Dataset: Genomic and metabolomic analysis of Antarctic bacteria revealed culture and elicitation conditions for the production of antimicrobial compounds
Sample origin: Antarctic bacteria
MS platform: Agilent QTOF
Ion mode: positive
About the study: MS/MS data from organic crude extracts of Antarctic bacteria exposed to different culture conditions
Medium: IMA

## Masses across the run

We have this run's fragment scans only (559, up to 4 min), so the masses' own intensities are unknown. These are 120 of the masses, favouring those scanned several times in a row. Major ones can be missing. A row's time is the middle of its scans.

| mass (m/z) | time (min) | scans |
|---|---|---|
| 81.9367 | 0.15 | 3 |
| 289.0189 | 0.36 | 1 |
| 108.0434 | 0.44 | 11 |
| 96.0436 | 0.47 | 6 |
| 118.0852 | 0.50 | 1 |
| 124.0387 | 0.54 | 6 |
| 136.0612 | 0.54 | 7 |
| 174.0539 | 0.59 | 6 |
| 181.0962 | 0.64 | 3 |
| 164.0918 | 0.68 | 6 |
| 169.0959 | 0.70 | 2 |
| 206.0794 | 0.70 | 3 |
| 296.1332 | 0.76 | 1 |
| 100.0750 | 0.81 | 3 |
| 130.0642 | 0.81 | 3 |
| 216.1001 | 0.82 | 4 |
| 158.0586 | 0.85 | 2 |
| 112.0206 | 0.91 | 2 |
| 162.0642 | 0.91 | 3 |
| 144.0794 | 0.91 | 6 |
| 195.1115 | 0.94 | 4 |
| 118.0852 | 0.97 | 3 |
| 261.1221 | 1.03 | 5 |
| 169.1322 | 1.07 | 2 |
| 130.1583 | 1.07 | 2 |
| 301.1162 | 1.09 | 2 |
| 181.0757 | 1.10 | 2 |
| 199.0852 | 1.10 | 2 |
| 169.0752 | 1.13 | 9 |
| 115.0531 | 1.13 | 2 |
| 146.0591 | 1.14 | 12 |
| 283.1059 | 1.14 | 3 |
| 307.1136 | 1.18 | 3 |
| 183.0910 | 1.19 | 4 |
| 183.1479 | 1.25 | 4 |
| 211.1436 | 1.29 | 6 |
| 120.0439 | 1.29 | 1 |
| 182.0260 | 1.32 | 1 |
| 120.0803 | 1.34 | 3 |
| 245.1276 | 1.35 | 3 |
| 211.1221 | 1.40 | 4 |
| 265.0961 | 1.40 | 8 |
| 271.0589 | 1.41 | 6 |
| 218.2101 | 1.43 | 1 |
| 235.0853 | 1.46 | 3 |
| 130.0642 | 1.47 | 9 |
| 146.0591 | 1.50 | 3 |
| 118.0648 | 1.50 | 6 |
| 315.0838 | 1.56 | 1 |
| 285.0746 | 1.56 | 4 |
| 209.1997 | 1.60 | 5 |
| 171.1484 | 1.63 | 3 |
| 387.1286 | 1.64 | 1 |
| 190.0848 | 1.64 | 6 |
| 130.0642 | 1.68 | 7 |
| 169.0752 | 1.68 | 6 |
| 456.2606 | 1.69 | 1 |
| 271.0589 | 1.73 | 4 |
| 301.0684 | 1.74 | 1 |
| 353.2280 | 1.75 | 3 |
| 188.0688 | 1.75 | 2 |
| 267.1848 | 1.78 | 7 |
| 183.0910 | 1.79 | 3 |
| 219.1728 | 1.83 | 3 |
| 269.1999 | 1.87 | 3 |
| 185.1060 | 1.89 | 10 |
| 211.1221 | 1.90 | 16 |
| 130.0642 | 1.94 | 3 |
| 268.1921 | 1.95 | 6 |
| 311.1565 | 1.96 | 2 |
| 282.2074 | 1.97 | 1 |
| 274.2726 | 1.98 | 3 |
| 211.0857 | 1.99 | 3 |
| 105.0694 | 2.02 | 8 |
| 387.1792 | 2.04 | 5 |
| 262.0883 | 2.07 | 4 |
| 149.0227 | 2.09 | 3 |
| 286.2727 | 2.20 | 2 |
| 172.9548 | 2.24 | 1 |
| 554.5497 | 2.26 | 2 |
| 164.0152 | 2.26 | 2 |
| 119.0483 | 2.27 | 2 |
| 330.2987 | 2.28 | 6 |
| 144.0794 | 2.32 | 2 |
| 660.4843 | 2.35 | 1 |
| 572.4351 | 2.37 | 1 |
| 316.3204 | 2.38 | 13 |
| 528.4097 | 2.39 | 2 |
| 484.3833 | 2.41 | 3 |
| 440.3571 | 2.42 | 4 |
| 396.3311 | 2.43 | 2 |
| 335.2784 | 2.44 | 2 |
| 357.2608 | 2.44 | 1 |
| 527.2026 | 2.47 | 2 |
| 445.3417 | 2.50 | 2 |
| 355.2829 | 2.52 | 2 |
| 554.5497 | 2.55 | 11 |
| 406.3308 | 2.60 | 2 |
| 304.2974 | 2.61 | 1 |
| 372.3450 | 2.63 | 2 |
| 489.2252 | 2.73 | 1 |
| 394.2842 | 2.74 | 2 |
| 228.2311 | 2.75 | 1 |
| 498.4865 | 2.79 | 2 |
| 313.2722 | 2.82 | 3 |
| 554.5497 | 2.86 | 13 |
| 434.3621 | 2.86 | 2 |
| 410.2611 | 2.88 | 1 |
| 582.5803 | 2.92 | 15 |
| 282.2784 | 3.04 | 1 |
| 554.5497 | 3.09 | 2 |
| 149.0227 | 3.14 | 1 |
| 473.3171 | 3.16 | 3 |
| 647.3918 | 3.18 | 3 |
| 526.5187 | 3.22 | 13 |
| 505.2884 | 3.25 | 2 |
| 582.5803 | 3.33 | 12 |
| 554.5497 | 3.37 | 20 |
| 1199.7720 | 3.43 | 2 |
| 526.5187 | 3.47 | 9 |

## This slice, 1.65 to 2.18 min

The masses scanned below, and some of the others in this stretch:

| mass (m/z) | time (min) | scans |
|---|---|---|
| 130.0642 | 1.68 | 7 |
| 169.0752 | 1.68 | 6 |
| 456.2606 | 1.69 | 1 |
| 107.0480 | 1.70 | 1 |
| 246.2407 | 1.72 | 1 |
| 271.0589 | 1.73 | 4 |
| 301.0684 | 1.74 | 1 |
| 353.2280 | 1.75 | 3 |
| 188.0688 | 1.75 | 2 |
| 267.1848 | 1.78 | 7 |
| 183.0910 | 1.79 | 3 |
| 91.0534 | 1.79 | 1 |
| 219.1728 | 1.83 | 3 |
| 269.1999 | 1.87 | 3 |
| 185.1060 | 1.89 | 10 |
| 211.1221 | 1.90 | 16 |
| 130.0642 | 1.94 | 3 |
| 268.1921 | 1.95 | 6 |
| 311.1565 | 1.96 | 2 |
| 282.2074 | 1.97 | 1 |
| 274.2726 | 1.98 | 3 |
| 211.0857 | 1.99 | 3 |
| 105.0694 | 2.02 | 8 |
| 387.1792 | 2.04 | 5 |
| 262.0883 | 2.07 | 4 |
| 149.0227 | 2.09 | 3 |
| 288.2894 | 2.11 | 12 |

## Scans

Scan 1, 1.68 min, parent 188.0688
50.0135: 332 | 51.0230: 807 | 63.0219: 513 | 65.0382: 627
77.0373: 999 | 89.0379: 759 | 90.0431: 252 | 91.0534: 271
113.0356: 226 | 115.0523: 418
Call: Ion formula probably C11H10NO2+. Confidence 0.51.
Peaks:
  115.0523 C9H7+
  91.0534 C7H7+
  89.0379 C7H5+
  77.0373 C6H5+
  65.0382 C5H5+
  63.0219 C5H3+
  51.0230 C4H3+

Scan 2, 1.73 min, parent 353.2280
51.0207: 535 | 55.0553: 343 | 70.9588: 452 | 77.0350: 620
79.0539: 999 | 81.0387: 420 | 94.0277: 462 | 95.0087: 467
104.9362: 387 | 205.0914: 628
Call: Fragments with one fitting formula: 55.0553 C4H7+.

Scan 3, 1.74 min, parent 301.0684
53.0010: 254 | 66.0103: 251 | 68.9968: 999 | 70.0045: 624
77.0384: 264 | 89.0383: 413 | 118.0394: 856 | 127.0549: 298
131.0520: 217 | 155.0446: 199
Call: Ion formula probably C16H13O6+. This scan alone may not settle the call. Confidence 0.82.
Peaks:
  127.0549 C10H7+
  89.0383 C7H5+
  77.0384 C6H5+
  68.9968 C3HO2+
  53.0010 C3HO+

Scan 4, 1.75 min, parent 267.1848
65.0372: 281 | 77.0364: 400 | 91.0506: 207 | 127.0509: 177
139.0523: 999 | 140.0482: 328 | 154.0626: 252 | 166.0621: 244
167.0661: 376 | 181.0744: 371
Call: Probably not a sample metabolite as such: calcium adduct ion, CaC14H29NO+. Confidence 0.55.

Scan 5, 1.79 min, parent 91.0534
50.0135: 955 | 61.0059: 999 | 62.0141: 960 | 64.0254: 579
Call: Ion formula probably C7H7+. Confidence 0.83.

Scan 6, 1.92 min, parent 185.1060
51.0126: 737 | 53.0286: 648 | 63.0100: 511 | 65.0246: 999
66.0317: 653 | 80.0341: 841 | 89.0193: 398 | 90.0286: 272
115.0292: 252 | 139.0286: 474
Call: Composition C12H13N2+; not identified further. This scan alone may not settle the call. Some main peaks are unassigned, so the spectrum may be mixed.

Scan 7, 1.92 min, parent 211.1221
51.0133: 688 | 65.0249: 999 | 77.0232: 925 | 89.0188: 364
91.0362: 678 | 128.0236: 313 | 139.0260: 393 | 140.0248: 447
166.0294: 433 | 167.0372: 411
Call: Composition C14H15N2+; not identified further. This scan alone may not settle the call. Some main peaks are unassigned, so the spectrum may be mixed.

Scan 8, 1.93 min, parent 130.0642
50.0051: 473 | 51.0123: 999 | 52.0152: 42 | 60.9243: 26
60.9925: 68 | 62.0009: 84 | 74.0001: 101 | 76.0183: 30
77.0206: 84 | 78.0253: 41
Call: Ion formula probably C9H8N+. Some main peaks are unassigned, so the spectrum may be mixed.

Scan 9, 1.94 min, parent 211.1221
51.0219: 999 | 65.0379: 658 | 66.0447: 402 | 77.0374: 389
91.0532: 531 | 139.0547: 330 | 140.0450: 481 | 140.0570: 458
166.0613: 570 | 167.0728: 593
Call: Likely formula C14H14N2 ([M+H]+, ion C14H15N2+). Confidence 0.88.
Candidates for C14H14N2 [M+H]+, with the chance of each:
  0.07 N,N-diphenylaziridin-1-amine, c1ccc(N(c2ccccc2)N2CC2)cc1
  0.05 2-ethenyl-1,1-diphenylhydrazine, C=CNN(c1ccccc1)c1ccccc1
  0.88 other
Peaks:
  139.0547 C11H7+
  91.0532 C7H7+
  77.0374 C6H5+
  65.0379 C5H5+
  51.0219 C4H3+

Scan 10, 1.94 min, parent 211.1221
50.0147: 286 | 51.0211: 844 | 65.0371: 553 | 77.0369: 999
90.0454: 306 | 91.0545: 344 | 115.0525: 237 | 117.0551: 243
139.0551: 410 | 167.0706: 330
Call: Likely formula C14H14N2 ([M+H]+, ion C14H15N2+). Confidence 0.88.
Candidates for C14H14N2 [M+H]+, with the chance of each:
  0.07 N,N-diphenylaziridin-1-amine, c1ccc(N(c2ccccc2)N2CC2)cc1
  0.05 2-ethenyl-1,1-diphenylhydrazine, C=CNN(c1ccccc1)c1ccccc1
  0.88 other
Peaks:
  139.0551 C11H7+
  115.0525 C9H7+
  91.0545 C7H7+
  77.0369 C6H5+
  65.0371 C5H5+

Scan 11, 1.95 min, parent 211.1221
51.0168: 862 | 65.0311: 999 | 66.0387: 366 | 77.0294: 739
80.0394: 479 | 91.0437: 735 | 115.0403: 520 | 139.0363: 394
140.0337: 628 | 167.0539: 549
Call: Ion formula probably C14H15N2+. This scan alone may not settle the call. Some main peaks are unassigned, so the spectrum may be mixed.

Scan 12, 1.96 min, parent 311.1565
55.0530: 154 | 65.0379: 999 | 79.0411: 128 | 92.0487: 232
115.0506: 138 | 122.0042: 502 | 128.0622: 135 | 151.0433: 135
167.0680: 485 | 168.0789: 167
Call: Fragments with one fitting formula: 55.0530 C4H7+.

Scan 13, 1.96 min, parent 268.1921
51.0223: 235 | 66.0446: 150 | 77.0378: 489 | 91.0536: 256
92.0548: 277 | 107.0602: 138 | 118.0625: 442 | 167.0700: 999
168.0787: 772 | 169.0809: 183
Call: Candidate ion formulas, none certain: C15H26NO3+, score 0.32.

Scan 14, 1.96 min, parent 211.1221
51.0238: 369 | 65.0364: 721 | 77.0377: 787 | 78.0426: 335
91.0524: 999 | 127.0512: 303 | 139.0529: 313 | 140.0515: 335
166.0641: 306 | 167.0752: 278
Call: Likely formula C14H14N2 ([M+H]+, ion C14H15N2+). This scan alone may not settle the call. Confidence 0.85.
Peaks:
  166.0641 C12H8N+
  139.0529 C11H7+
  91.0524 C7H7+
  77.0377 C6H5+
  51.0238 C4H3+

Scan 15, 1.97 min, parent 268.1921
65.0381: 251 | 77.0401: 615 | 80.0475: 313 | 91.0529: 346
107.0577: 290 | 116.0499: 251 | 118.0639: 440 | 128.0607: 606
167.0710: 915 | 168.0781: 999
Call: Not annotated.

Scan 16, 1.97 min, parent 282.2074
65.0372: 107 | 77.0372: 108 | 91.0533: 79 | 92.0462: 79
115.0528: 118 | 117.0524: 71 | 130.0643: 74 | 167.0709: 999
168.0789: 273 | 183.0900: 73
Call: Likely siloxane background ion. This scan alone may not settle the call. Confidence 0.93.

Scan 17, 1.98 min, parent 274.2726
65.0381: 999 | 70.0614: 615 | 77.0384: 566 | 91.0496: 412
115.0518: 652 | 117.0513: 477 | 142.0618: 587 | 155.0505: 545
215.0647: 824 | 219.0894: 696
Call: Ion formula probably C16H36NO2+. This scan alone may not settle the call. Some main peaks are unassigned, so the spectrum may be mixed.

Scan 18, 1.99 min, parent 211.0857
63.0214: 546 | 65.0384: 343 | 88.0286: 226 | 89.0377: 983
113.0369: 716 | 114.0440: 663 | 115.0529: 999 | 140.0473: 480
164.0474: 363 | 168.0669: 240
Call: Likely formula C13H10N2O ([M+H]+, ion C13H11N2O+). Confidence 0.86.
Peaks:
  115.0529 C9H7+
  113.0369 C9H5+
  89.0377 C7H5+
  65.0384 C5H5+
  63.0214 C5H3+

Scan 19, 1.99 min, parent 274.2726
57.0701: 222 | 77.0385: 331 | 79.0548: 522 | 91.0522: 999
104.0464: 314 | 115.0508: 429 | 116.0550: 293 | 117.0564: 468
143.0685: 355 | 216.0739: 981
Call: Composition C16H36NO2+; not identified further. This scan alone may not settle the call. Some main peaks are unassigned, so the spectrum may be mixed.

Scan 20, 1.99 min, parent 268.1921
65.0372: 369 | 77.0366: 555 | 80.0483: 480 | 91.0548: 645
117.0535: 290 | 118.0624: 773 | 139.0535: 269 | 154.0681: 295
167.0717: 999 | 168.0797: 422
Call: Fragments with one fitting formula: 117.0535 C5H9O3+, 91.0548 C7H7+.

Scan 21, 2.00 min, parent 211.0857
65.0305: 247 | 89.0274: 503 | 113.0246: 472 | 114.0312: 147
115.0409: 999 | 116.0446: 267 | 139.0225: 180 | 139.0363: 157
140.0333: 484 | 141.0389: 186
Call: Ion formula probably C13H11N2O+. This scan alone may not settle the call. Some main peaks are unassigned, so the spectrum may be mixed.

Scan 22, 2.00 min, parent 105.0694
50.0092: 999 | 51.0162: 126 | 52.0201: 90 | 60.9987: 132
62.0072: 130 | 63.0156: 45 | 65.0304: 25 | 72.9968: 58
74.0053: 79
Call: Composition C8H9+; not identified further. Some main peaks are unassigned, so the spectrum may be mixed.

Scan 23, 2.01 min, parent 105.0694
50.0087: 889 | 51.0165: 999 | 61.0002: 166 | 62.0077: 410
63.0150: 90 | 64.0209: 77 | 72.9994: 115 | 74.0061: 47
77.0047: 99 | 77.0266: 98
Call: Composition C8H9+; not identified further. Some main peaks are unassigned, so the spectrum may be mixed.

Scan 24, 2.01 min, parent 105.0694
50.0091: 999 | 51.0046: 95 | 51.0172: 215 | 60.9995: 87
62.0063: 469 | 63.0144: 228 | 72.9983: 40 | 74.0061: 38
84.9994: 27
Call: Composition C8H9+; not identified further. Some main peaks are unassigned, so the spectrum may be mixed.

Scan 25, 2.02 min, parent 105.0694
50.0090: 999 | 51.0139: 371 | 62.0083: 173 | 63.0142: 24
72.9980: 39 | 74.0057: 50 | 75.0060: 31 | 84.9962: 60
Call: Composition C8H9+; not identified further. Some main peaks are unassigned, so the spectrum may be mixed.

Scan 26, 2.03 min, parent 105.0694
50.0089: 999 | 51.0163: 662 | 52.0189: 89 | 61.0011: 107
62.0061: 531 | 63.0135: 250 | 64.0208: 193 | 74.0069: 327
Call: Composition C8H9+; not identified further. Some main peaks are unassigned, so the spectrum may be mixed.

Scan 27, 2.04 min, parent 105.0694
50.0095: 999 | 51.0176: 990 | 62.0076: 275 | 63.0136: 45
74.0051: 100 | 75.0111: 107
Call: Composition C8H9+; not identified further. Some main peaks are unassigned, so the spectrum may be mixed.

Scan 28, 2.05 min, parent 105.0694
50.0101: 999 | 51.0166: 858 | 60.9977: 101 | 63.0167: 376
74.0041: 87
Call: Composition C8H9+; not identified further. Some main peaks are unassigned, so the spectrum may be mixed.

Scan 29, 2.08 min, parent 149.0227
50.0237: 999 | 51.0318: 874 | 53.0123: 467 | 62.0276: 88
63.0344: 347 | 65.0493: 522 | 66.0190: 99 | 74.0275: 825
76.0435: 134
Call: Ion formula probably C8H5O3+. Some main peaks are unassigned, so the spectrum may be mixed.

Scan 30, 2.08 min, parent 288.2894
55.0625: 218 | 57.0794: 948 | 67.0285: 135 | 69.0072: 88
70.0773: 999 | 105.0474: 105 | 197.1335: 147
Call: Ion formula probably C17H38NO2+. This scan alone may not settle the call. Some main peaks are unassigned, so the spectrum may be mixed.

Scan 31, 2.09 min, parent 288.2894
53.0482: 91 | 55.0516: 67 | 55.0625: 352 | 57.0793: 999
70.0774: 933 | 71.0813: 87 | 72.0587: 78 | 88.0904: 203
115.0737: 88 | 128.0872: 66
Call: Composition C17H38NO2+; not identified further. This scan alone may not settle the call. Some main peaks are unassigned, so the spectrum may be mixed.

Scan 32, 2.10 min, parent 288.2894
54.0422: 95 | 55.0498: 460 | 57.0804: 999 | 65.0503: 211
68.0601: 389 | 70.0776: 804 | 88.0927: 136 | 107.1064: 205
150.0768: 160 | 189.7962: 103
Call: Ion formula probably C17H38NO2+. This scan alone may not settle the call. Some main peaks are unassigned, so the spectrum may be mixed.

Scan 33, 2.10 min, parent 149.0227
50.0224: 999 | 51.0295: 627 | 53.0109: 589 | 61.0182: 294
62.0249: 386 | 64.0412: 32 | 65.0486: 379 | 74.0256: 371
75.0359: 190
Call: Ion formula probably C8H5O3+. Some main peaks are unassigned, so the spectrum may be mixed.

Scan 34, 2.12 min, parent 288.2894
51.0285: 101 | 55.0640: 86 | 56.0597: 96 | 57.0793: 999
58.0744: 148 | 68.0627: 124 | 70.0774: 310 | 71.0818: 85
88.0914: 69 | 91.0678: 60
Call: Composition C17H38NO2+; not identified further. This scan alone may not settle the call. Some main peaks are unassigned, so the spectrum may be mixed.

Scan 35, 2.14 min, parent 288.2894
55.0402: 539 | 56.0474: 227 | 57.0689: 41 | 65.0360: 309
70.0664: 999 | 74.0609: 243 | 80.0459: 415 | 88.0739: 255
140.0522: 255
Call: Ion formula probably C17H38NO2+. Confidence 0.75.
Peaks:
  88.0739 C4H10NO+
  74.0609 C3H8NO+
  70.0664 C4H8N+
  57.0689 C4H9+

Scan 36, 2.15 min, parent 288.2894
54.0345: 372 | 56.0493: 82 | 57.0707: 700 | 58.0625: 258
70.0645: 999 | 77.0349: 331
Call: Ion formula probably C17H38NO2+. Confidence 0.71.
Candidates for C17H34O2 [M+NH4]+, with the chance of each:
  0.14 Isopropyl myristate, CCCCCCCCCCCCCC(=O)OC(C)C
  0.03 Ethyl pentadecanoate, CCCCCCCCCCCCCCC(=O)OCC
  0.83 other
Peaks:
  70.0645 C4H8N+
  57.0707 C4H9+
  56.0493 C3H6N+
  54.0345 C3H4N+

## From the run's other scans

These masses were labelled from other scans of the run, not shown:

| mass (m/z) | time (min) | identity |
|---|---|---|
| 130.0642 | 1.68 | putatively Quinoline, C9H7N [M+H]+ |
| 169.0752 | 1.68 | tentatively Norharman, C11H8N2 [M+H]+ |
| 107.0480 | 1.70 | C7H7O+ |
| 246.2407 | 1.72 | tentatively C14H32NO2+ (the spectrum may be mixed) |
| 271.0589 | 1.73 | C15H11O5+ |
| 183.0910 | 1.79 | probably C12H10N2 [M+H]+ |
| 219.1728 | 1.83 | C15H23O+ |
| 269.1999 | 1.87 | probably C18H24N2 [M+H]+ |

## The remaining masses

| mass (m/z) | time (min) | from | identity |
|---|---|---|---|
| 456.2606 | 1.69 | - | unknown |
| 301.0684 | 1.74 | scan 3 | tentatively C16H13O6+ |
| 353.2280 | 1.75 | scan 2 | unknown |
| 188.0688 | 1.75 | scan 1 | tentatively C11H10NO2+ |
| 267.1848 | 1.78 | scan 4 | probably a calcium adduct ion |
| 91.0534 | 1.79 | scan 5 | tentatively C7H7+ |
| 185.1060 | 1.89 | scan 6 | probably C12H13N2+ (the spectrum may be mixed) |
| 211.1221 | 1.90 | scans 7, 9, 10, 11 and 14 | probably C14H14N2 [M+H]+ |
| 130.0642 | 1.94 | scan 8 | tentatively C9H8N+ (the spectrum may be mixed) |
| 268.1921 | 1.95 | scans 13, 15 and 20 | unknown |
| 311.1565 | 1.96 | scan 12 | unknown |
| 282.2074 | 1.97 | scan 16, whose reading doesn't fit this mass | unknown |
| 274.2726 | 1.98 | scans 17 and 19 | tentatively C16H36NO2+ (the spectrum may be mixed) |
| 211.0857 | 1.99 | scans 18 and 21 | probably C13H10N2O [M+H]+ |
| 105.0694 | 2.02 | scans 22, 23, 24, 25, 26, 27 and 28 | probably C8H9+ (the spectrum may be mixed) |
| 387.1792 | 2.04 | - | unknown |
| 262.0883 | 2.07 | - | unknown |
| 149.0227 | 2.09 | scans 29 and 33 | tentatively C8H5O3+ (the spectrum may be mixed) |
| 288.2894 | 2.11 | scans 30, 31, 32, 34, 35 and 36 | tentatively C17H38NO2+ (the spectrum may be mixed) |